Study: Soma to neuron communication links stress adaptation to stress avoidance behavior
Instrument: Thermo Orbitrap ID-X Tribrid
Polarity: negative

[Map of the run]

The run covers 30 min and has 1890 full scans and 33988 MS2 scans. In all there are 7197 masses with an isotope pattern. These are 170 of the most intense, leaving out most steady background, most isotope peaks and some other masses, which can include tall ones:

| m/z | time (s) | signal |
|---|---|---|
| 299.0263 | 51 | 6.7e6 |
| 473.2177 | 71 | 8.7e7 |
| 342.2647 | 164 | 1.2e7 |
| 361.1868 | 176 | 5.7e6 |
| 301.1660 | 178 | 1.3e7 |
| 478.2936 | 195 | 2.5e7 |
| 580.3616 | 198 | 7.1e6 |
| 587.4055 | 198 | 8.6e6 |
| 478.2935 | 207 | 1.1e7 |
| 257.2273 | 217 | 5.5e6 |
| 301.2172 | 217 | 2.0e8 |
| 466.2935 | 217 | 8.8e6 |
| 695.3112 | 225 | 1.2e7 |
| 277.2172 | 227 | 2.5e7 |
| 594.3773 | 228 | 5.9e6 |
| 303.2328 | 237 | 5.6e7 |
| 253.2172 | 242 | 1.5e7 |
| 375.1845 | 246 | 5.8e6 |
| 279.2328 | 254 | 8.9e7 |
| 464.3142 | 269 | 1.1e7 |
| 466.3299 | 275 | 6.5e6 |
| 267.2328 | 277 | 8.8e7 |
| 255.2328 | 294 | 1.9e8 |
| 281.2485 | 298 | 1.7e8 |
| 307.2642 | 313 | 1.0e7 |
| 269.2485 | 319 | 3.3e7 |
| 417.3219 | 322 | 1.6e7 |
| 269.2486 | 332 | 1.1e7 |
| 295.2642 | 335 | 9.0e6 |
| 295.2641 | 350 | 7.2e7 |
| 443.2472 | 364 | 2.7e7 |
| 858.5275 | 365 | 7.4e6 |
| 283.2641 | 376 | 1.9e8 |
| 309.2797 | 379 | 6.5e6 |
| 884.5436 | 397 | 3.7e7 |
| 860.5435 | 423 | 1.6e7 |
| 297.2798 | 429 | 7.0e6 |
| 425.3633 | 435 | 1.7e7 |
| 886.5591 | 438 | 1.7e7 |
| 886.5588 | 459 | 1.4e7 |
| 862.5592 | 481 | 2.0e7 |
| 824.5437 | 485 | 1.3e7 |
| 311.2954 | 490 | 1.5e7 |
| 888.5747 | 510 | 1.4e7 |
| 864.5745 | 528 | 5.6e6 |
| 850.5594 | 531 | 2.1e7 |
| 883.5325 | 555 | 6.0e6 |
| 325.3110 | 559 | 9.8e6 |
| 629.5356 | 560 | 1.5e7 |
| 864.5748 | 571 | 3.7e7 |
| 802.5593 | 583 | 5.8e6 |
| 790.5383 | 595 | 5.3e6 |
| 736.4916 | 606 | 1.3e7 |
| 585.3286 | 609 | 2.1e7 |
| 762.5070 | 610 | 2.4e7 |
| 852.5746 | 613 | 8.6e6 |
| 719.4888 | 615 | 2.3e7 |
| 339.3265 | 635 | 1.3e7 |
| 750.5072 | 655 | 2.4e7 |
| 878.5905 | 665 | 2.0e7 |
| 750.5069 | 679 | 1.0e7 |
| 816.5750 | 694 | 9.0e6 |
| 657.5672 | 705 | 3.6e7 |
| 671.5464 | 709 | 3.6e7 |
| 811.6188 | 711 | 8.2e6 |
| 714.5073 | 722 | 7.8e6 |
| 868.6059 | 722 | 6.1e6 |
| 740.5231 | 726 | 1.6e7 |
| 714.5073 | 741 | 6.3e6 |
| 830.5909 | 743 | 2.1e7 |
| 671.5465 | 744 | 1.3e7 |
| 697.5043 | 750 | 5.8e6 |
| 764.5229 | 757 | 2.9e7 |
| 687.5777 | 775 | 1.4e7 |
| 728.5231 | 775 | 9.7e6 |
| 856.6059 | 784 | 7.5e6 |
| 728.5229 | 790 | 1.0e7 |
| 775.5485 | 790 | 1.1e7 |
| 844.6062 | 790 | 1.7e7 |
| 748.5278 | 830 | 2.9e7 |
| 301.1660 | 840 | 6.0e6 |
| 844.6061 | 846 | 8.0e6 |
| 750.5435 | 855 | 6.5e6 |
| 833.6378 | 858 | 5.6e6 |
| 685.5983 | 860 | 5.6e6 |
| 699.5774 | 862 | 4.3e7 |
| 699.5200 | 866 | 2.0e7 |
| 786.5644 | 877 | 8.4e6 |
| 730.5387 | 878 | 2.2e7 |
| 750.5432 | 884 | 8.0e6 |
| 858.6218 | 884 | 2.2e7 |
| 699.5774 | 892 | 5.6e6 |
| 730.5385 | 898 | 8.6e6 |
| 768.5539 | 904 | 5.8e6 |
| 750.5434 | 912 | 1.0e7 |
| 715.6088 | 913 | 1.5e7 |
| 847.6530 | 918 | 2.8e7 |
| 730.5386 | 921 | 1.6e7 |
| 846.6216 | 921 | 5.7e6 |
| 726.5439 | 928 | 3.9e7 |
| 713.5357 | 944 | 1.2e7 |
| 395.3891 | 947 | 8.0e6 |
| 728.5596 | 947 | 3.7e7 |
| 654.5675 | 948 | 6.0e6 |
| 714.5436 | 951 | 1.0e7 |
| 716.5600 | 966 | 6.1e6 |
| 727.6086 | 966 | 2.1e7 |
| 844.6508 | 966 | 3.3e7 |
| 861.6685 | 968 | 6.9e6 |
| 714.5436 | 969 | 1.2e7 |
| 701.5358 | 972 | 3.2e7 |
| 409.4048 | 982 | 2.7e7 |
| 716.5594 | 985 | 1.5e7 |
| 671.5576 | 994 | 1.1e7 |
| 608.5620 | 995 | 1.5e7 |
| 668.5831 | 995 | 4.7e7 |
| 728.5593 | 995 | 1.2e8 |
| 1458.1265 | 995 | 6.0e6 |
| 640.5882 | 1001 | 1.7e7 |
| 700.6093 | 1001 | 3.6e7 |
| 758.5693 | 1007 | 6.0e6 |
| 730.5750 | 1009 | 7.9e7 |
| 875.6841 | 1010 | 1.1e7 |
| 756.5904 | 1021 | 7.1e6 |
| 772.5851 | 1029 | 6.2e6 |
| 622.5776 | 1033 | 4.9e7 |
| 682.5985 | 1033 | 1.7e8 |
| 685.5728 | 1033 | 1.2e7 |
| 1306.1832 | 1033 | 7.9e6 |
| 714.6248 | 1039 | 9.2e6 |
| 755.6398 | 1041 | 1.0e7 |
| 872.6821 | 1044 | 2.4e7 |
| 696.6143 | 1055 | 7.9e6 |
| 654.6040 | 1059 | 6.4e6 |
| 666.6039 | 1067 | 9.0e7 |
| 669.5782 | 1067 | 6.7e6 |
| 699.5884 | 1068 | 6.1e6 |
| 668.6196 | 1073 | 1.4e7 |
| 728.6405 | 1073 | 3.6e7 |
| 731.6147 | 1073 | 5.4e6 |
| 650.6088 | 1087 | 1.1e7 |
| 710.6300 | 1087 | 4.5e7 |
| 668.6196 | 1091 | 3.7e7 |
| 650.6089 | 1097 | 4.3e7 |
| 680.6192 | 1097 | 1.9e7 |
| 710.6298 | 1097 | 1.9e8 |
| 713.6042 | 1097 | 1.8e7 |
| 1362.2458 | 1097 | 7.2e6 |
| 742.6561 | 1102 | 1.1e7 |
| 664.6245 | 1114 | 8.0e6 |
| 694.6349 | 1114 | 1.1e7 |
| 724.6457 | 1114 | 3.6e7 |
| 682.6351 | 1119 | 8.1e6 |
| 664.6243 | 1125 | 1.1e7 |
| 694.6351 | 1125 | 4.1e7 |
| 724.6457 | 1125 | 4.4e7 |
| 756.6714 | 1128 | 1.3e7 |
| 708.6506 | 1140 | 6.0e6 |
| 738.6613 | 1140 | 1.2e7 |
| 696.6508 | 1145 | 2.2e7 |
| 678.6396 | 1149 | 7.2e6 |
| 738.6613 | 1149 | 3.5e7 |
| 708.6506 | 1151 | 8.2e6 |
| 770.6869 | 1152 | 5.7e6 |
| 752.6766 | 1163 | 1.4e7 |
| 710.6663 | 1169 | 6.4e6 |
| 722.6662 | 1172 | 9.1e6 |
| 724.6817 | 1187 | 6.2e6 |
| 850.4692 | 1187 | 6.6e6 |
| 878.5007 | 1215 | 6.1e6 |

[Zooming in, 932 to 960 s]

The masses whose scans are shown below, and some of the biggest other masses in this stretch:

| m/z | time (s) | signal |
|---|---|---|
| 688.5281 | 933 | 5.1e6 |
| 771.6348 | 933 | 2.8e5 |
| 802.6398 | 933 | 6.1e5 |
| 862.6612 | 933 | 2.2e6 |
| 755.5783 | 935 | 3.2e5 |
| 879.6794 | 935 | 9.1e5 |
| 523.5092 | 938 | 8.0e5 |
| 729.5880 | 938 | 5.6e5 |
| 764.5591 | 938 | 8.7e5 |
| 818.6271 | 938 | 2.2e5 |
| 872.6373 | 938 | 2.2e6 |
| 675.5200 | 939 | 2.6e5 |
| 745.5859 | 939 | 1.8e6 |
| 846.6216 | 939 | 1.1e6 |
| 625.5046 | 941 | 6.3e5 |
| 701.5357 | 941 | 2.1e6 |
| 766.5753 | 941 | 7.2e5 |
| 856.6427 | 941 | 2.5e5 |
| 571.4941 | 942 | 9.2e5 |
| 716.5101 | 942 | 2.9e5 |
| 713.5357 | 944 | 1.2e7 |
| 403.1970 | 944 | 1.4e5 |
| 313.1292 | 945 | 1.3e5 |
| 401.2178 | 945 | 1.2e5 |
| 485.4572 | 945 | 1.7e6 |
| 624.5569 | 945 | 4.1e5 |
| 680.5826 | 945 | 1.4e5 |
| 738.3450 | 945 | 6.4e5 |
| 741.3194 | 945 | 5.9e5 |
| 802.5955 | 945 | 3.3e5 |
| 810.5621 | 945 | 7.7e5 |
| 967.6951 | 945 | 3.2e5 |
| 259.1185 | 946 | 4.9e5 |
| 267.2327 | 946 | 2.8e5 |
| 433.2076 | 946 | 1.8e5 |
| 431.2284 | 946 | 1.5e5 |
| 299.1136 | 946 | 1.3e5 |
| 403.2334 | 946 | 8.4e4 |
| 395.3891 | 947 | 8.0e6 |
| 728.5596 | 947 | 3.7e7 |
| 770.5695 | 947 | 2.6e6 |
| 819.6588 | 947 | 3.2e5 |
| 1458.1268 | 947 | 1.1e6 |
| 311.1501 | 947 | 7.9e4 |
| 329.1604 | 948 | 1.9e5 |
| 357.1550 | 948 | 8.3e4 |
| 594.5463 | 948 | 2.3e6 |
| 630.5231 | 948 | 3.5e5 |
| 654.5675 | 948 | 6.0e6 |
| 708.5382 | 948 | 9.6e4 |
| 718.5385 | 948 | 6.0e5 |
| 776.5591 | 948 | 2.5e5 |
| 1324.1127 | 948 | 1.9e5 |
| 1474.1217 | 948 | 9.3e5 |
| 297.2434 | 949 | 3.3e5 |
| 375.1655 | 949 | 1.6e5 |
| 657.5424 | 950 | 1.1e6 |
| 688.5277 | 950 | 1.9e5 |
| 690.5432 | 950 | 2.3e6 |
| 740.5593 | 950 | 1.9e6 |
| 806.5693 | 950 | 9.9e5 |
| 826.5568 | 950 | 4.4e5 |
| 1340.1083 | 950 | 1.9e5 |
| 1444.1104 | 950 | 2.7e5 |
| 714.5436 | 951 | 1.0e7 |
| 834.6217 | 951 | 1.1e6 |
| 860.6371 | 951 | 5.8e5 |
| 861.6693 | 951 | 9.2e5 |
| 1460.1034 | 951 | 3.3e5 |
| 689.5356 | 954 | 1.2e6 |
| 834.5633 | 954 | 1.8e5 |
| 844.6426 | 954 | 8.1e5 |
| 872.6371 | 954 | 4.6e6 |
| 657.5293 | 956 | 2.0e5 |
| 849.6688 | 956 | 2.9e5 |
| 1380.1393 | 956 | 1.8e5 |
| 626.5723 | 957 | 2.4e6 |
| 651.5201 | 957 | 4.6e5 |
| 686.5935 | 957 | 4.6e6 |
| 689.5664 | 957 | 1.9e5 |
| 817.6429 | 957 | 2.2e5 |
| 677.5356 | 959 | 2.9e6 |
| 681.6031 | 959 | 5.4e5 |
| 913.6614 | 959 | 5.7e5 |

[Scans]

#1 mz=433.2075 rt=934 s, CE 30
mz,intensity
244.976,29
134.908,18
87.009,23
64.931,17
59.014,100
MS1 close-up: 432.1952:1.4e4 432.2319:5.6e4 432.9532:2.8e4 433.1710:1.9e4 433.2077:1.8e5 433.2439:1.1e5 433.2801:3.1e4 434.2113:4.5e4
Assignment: Composition C20H33O10-; not identified further. Another ion of the same compound would help confirm this.
Assigned peaks: 59.014: C2H3O2- | 87.009: C3H3O3-

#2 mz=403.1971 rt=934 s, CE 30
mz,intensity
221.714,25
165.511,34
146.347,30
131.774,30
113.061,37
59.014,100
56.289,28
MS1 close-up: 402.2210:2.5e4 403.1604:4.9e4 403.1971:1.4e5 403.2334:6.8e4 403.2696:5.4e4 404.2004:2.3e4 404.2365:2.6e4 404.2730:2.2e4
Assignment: Best ion formula, uncertain: C19H31O9-. Much of the strong signal is not assigned to this ion. The spectrum may be mixed.

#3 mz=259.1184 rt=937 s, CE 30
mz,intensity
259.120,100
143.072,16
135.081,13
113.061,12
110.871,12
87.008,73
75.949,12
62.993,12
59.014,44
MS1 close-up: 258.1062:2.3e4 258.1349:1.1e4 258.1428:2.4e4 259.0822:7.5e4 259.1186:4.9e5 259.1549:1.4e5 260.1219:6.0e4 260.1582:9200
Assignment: Composition C12H19O6-; not identified further. May be an in-source fragment.
Assigned peaks: 59.014: C2H3O2- | 87.008: C3H3O3- (loss of C9H16O3) | 113.061: C6H9O2- (loss of C6H10O4) | 135.081: C9H11O- (loss of C3H8O5) | 143.072: C7H11O3- (loss of C5H8O3) | 259.120: C12H19O6- precursor

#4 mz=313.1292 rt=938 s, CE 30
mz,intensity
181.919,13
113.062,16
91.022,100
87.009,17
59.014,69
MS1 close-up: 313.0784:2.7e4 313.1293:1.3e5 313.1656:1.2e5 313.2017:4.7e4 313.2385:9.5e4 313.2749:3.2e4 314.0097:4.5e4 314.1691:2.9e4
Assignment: Best ion formula, uncertain: C15H21O7-. A better scan would help confirm this. The spectrum may be mixed.

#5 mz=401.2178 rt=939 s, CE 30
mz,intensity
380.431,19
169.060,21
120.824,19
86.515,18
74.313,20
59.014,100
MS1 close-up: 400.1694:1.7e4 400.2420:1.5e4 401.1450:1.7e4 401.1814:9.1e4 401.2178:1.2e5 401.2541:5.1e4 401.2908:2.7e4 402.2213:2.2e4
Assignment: Best ion formula, uncertain: C20H33O8-. The spectrum may be mixed.
Assigned peaks: 59.014: C2H3O2-

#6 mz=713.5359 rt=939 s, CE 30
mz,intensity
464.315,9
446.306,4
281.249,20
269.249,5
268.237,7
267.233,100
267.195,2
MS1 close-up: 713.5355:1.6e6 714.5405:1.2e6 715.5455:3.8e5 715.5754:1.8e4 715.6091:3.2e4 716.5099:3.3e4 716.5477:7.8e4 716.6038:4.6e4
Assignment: Best ion formula, uncertain: C44H73O7-. A better scan would help confirm this.
Assigned peaks: 267.233: C17H31O2- | 269.249: C17H33O2- | 281.249: C18H33O2-

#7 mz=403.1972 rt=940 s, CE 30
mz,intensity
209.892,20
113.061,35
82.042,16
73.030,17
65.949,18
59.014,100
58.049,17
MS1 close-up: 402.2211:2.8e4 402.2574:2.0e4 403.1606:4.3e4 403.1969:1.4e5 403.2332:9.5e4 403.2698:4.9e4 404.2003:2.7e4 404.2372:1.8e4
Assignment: Composition C19H31O9-; not identified further. A better scan would help confirm this. The spectrum may be mixed.
Assigned peaks: 59.014: C2H3O2- | 73.030: C3H5O2- | 113.061: C6H9O2-

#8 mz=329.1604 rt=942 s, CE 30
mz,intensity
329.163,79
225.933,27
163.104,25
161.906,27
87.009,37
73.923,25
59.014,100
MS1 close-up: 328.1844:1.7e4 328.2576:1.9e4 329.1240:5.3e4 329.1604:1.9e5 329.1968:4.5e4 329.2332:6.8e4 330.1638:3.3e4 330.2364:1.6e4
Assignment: Formula candidates: C16H25O7-, score 0.58. If C16H25O7-: peaks explained: 87.009 C3H3O3-, 59.014 C2H3O2-. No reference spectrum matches.

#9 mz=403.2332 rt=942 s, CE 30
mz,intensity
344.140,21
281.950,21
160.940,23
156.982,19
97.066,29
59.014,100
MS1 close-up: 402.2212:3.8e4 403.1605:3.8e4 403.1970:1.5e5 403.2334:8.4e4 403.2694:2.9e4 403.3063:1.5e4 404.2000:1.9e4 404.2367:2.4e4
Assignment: Best ion formula, uncertain: C20H35O8-. The spectrum may be mixed.
Assigned peaks: 59.014: C2H3O2- | 97.066: C6H9O-

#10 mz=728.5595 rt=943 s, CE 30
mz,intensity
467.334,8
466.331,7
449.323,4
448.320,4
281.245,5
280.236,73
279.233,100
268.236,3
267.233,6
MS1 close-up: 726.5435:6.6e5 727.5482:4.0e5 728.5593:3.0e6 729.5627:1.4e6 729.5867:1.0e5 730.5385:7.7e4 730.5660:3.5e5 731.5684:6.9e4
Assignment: Composition C41H79NO7P-; not identified further. Likely class: Glycerophospholipids. A better scan would help confirm this.
Assigned peaks: 267.233: C17H31O2- | 279.233: C18H31O2- | 466.331: C23H49NO6P-

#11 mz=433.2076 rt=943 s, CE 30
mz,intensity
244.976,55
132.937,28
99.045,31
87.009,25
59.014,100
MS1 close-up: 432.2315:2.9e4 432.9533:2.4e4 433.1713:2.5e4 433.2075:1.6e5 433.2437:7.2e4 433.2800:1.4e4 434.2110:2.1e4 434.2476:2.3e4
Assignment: Best ion formula, uncertain: C20H33O10-. Another ion of the same compound would help confirm this.
Assigned peaks: 59.014: C2H3O2- | 87.009: C3H3O3- | 99.045: C5H7O2-

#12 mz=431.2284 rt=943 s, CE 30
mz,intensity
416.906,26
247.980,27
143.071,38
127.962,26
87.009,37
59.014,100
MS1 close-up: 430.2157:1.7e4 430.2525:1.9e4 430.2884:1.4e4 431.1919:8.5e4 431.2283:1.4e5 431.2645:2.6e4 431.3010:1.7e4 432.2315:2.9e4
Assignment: Best ion formula, uncertain: C21H35O9-.
Assigned peaks: 59.014: C2H3O2- | 87.009: C3H3O3- | 143.071: C7H11O3-

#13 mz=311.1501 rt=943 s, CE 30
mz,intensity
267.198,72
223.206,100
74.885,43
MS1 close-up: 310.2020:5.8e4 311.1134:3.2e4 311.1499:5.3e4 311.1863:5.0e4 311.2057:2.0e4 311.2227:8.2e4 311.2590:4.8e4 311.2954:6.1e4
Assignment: Best ion formula, uncertain: C16H23O6-. Another ion of the same compound would help confirm this. The spectrum may be mixed.

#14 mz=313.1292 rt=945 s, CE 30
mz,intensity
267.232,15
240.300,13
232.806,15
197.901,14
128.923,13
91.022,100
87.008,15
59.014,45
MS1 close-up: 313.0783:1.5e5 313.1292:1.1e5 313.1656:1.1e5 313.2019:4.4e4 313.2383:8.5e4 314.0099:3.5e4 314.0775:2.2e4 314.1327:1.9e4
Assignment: Composition C15H21O7-; not identified further. Another ion of the same compound would help confirm this. Much of the strong signal is not assigned to this ion. The spectrum may be mixed.

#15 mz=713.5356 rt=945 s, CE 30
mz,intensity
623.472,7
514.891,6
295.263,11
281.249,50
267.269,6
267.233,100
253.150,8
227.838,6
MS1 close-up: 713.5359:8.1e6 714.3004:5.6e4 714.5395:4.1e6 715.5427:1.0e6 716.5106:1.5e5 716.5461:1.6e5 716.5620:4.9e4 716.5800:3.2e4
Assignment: Best ion formula, uncertain: C44H73O7-. A better scan would help confirm this.
Assigned peaks: 267.233: C17H31O2- | 267.269: C18H35O- | 281.249: C18H33O2- | 295.263: C19H35O2-

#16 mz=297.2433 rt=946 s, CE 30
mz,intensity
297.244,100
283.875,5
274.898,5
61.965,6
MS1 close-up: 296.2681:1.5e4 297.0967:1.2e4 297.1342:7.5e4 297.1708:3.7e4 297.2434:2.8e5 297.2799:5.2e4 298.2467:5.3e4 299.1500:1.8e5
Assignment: Best ion formula, uncertain: C18H33O3-.

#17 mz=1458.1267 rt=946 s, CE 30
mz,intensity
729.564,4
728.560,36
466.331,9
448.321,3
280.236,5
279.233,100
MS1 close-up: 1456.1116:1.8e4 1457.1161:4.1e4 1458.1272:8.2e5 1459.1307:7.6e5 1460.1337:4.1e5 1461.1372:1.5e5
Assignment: Appears at about the same time as scan 10, and the two masses fit one molecule, C41H80NO7P, as [M-H]- there and [2M-H]- here. The ion is then C82H159N2O14P2-.
Assigned peaks: 279.233: C18H31O2- | 466.331: C23H49NO6P-

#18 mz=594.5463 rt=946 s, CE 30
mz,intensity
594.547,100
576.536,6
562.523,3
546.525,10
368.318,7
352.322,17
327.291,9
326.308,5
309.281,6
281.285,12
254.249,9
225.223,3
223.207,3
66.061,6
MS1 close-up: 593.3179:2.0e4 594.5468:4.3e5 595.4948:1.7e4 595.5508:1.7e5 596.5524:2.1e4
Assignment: Composition C37H72NO4-; not identified further.
Assigned peaks: 223.207: C15H27O- | 225.223: C15H29O- | 254.249: C16H32NO- | 281.285: C19H37O- | 309.281: C20H37O2- | 327.291: C20H39O3- | 352.322: C22H42NO2- | 368.318: C22H42NO3- | 546.525: C36H68NO2- (loss of CH4O2) | 576.536: C37H70NO3- (loss of H2O) | 594.547: C37H72NO4- precursor

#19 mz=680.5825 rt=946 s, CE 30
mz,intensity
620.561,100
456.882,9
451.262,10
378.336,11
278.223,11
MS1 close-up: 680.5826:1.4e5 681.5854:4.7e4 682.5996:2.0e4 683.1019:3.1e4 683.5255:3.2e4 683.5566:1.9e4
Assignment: Likely the lipid Cer 39:2;O3 (C39H75NO4, [M+CH3COO]-).
Assigned peaks: 620.561: C39H74NO4- (loss of C2H4O2)

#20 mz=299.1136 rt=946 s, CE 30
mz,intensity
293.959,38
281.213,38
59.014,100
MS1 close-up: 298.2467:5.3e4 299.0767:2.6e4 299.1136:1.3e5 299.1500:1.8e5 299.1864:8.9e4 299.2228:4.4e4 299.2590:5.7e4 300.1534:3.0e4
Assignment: Best ion formula, uncertain: C14H19O7-. A better scan would help confirm this. The spectrum may be mixed.
Assigned peaks: 59.014: C2H3O2-

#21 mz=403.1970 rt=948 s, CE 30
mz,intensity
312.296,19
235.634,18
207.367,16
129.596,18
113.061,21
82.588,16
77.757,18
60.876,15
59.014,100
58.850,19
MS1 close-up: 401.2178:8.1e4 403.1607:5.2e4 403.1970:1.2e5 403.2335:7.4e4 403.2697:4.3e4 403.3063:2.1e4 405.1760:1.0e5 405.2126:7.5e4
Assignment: Best ion formula, uncertain: C19H31O9-. Much of the strong signal is not assigned to this ion. The spectrum may be mixed.

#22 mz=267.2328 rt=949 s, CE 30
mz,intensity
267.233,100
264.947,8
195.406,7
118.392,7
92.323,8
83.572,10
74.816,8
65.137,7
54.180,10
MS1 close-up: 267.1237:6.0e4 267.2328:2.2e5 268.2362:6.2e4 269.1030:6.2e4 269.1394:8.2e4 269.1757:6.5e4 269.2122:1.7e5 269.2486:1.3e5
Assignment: Best ion formula, uncertain: C17H31O2-. A better scan would help confirm this.

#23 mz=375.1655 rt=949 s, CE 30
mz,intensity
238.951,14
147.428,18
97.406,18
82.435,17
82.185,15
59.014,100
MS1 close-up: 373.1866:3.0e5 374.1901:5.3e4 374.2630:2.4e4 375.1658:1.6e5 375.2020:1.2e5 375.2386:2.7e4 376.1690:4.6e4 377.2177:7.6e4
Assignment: Composition C17H27O9-; not identified further. A better scan would help confirm this.
Assigned peaks: 59.014: C2H3O2-

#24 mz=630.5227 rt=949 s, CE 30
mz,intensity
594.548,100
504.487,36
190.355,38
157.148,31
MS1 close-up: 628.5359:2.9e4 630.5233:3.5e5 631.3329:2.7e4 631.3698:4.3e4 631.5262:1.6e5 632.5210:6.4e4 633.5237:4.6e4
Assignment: Comes out with scan 18, and together they fit one molecule, C37H73NO4, as [M-H]- there and [M+Cl]- here. That would make the ion C37H73ClNO4-.

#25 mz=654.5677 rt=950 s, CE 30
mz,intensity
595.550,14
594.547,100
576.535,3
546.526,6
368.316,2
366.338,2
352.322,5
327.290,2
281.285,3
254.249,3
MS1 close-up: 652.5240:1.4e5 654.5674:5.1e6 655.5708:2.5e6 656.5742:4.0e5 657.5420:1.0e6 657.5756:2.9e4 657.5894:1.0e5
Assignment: Composition C39H76NO6-; not identified further.
Assigned peaks: 352.322: C22H42NO2- | 546.526: C36H68NO2- (loss of C3H8O4) | 594.547: C37H72NO4- (loss of C2H4O2)

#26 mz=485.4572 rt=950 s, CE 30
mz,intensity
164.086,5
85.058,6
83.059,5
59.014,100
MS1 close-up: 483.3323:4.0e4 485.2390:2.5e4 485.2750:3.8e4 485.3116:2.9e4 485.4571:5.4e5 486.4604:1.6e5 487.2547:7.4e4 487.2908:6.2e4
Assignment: Best ion formula, uncertain: C30H61O4-.
Assigned peaks: 59.014: C2H3O2-

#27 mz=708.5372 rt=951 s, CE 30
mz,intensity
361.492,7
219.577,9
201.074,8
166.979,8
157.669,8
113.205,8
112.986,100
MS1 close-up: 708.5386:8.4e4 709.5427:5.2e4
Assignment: Comes out with scan 18, and together they fit one molecule, C37H73NO4, as [M-H]- there and [M+CF3COO]- here. That would make the ion C39H73F3NO6-.
Assigned peaks: 112.986: C2F3O2- | 166.979: C4HF2O5-

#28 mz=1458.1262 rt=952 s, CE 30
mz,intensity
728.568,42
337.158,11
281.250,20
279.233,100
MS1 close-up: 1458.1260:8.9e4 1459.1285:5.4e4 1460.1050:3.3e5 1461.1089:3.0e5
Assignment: Comes out with scan 10, and the two masses fit one molecule, C41H80NO7P, as [M-H]- there and [2M-H]- here. Likely the lipid PE O-36:2 (C41H80NO7P, [2M-H]-). Another ion of the same compound would help confirm this.
Assigned peaks: 279.233: C18H31O2- | 337.158: C18H26O4P-

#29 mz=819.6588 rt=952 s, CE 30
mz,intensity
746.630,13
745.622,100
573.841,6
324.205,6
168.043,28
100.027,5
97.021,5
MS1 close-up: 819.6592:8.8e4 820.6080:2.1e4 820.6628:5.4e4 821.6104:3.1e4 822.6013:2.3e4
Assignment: Likely the lipid SM 38:0;O2 (C43H89N2O6P, [M+CH3COO]-).
Assigned peaks: 168.043: C4H11NO4P- | 745.622: C42H86N2O6P- (loss of C3H6O2)

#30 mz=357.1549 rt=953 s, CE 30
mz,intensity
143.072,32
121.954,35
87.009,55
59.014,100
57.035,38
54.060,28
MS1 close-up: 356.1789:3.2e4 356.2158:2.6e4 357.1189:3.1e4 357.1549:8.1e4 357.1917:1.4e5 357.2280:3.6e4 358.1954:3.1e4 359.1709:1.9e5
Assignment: Composition C17H25O8-; not identified further. A better scan would help confirm this. The spectrum may be mixed.
Assigned peaks: 57.035: C3H5O- | 59.014: C2H3O2- | 87.009: C3H3O3-

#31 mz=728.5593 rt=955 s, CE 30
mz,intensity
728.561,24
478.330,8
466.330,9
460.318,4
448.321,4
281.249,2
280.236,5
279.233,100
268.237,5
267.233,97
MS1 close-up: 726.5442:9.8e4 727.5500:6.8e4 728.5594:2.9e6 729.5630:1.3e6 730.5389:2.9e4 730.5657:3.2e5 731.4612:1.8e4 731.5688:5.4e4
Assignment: Comes out with scan 28, and together they fit one molecule, C41H80NO7P, as [2M-H]- there and [M-H]- here. That would make the ion C41H79NO7P-.
Assigned peaks: 267.233: C17H31O2- | 279.233: C18H31O2- | 460.318: C24H47NO5P- | 466.330: C23H49NO6P- | 478.330: C24H49NO6P- | 728.561: C41H79NO7P- precursor

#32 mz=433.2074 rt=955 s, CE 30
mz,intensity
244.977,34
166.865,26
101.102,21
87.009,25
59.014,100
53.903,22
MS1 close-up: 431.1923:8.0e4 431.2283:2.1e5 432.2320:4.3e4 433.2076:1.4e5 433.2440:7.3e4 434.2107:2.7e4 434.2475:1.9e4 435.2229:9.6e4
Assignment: Best ion formula, uncertain: C20H33O10-. A better scan would help confirm this.
Assigned peaks: 59.014: C2H3O2- | 87.009: C3H3O3-

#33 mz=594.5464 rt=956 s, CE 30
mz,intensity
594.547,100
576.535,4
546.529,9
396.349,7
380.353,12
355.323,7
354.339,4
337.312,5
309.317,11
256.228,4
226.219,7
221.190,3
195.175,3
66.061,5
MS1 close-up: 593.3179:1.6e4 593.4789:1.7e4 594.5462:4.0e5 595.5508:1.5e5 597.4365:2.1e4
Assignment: Comes out with scan 25, and the two masses fit one molecule, C37H73NO4, as [M+CH3COO]- there and [M-H]- here. Tentatively the lipid Cer 37:1;O3 (C37H73NO4, [M-H]-).
Assigned peaks: 195.175: C13H23O- | 221.190: C15H25O- | 226.219: C14H28NO- | 256.228: C15H30NO2- | 309.317: C21H41O- | 380.353: C24H46NO2- | 396.349: C24H46NO3- (loss of C13H26O) | 576.535: C37H70NO3- (loss of H2O) | 594.547: C37H72NO4- precursor

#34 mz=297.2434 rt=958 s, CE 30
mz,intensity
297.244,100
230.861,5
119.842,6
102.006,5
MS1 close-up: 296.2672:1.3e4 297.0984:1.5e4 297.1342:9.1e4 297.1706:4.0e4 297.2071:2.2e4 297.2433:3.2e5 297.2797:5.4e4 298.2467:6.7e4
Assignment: Best ion formula, uncertain: C18H33O3-. A better scan would help confirm this.

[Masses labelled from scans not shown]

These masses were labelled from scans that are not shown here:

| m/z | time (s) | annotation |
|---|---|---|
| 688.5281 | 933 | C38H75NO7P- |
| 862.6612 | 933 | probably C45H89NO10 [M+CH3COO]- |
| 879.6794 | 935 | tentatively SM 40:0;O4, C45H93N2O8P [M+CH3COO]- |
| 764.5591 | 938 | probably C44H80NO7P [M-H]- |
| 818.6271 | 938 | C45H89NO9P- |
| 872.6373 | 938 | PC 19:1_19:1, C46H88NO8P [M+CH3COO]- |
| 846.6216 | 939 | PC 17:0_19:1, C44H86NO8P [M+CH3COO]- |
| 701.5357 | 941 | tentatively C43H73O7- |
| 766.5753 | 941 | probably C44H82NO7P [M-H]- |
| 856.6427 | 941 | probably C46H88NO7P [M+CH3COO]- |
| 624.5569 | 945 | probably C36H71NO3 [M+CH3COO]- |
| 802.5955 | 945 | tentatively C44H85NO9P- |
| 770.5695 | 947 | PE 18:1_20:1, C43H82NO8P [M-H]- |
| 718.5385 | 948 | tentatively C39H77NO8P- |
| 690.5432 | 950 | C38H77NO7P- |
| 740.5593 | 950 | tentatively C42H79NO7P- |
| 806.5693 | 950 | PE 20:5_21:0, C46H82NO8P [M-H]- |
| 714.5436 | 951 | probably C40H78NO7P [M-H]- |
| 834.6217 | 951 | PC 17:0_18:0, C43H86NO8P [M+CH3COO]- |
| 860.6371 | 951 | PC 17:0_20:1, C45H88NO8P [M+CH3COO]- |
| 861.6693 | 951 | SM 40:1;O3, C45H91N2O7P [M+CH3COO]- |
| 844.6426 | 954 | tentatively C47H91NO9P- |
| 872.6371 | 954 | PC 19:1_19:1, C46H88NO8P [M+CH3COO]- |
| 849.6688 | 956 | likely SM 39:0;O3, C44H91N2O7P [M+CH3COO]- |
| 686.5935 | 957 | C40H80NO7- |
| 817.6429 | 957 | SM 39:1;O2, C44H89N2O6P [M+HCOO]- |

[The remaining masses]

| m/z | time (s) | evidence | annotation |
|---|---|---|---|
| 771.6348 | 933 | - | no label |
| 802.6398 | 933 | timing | probably [M-H]- of the molecule that gives 862.6612 (C45H89NO10) |
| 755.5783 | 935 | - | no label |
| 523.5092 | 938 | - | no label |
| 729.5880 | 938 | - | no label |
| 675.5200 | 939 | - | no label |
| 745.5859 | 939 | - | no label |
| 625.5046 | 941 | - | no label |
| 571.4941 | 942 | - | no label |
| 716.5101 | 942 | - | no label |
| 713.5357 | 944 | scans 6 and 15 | tentatively C44H73O7- |
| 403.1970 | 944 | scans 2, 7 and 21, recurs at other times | tentatively C19H31O9- (the spectrum may be mixed) (perhaps background, or a peak's tail) |
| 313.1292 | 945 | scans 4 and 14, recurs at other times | tentatively C15H21O7- (the spectrum may be mixed) (perhaps background, or a peak's tail) |
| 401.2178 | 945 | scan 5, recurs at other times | tentatively C20H33O8- (the spectrum may be mixed) (perhaps background, or a peak's tail) |
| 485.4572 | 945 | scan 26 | tentatively C30H61O4- |
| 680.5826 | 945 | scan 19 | likely Cer 39:2;O3, C39H75NO4 [M+CH3COO]- |
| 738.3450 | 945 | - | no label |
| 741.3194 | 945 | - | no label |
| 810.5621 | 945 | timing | probably [M-H+CH3COONa]- of the molecule that gives 1458.1268 (likely PE O-36:2) |
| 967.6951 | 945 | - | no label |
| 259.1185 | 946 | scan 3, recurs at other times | C12H19O6- (perhaps background, or a peak's tail) |
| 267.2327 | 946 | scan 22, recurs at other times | tentatively C17H31O2- (perhaps background, or a peak's tail) |
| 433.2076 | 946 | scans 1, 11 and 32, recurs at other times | probably C20H33O10- (perhaps background, or a peak's tail) |
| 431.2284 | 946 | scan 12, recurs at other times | tentatively C21H35O9- (perhaps background, or a peak's tail) |
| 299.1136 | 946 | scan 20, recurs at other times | tentatively C14H19O7- (the spectrum may be mixed) (perhaps background, or a peak's tail) |
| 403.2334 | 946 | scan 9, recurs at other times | tentatively C20H35O8- (the spectrum may be mixed) (perhaps background, or a peak's tail) |
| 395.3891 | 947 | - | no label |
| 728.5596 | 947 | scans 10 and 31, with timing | probably [M-H]- of the molecule that gives 1458.1268 (likely PE O-36:2) |
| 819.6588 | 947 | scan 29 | likely SM 38:0;O2, C43H89N2O6P [M+CH3COO]- |
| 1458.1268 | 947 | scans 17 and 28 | likely PE O-36:2, C41H80NO7P [2M-H]- |
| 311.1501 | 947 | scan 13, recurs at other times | tentatively C16H23O6- (the spectrum may be mixed) (perhaps background, or a peak's tail) |
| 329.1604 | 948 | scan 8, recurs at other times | no label (perhaps background, or a peak's tail) |
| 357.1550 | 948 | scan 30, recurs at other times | probably C17H25O8- (the spectrum may be mixed) (perhaps background, or a peak's tail) |
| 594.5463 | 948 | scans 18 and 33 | tentatively Cer 37:1;O3, C37H73NO4 [M-H]- |
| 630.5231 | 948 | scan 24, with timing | probably [M+Cl]- of the molecule that gives 594.5463 (tentatively Cer 37:1;O3) |
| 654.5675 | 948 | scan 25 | C39H76NO6- |
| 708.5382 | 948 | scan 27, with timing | probably [M+CF3COO]- of the molecule that gives 594.5463 (tentatively Cer 37:1;O3) |
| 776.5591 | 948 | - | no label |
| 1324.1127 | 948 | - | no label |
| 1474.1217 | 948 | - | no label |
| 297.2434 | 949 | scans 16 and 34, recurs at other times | tentatively C18H33O3- (perhaps background, or a peak's tail) |
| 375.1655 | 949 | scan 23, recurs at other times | probably C17H27O9- (perhaps background, or a peak's tail) |
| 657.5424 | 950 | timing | probably [M+NO3]- of the molecule that gives 594.5463 (tentatively Cer 37:1;O3) |
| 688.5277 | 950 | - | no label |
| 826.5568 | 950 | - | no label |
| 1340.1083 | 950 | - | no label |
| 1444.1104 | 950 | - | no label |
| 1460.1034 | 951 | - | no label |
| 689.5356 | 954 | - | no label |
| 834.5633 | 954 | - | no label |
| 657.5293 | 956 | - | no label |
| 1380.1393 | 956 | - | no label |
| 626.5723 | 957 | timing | probably [M-H]- of the molecule that gives 686.5935 (C38H77NO5) |
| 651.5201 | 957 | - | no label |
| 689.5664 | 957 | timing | probably [M+NO3]- of the molecule that gives 686.5935 (C38H77NO5) |
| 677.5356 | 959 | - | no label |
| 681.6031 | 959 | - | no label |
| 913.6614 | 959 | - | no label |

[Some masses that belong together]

- At 933 s, 2 masses probably come from one molecule, C45H89NO10: 862.6612 [M+CH3COO]- and 802.6398 [M-H]-.
- At 947 s, 3 masses probably come from one molecule, likely PE O-36:2 (C41H80NO7P): 1458.1268 [2M-H]-, 728.5596 [M-H]- and 810.5621 [M-H+CH3COONa]-.
- At 948 s, 4 masses probably come from one molecule, tentatively Cer 37:1;O3 (C37H73NO4): 594.5463 [M-H]-, 630.5231 [M+Cl]-, 657.5424 [M+NO3]- and 708.5382 [M+CF3COO]-.
- At 957 s, 3 masses probably come from one molecule, C38H77NO5: 686.5935 [M+CH3COO]-, 626.5723 [M-H]- and 689.5664 [M+NO3]-.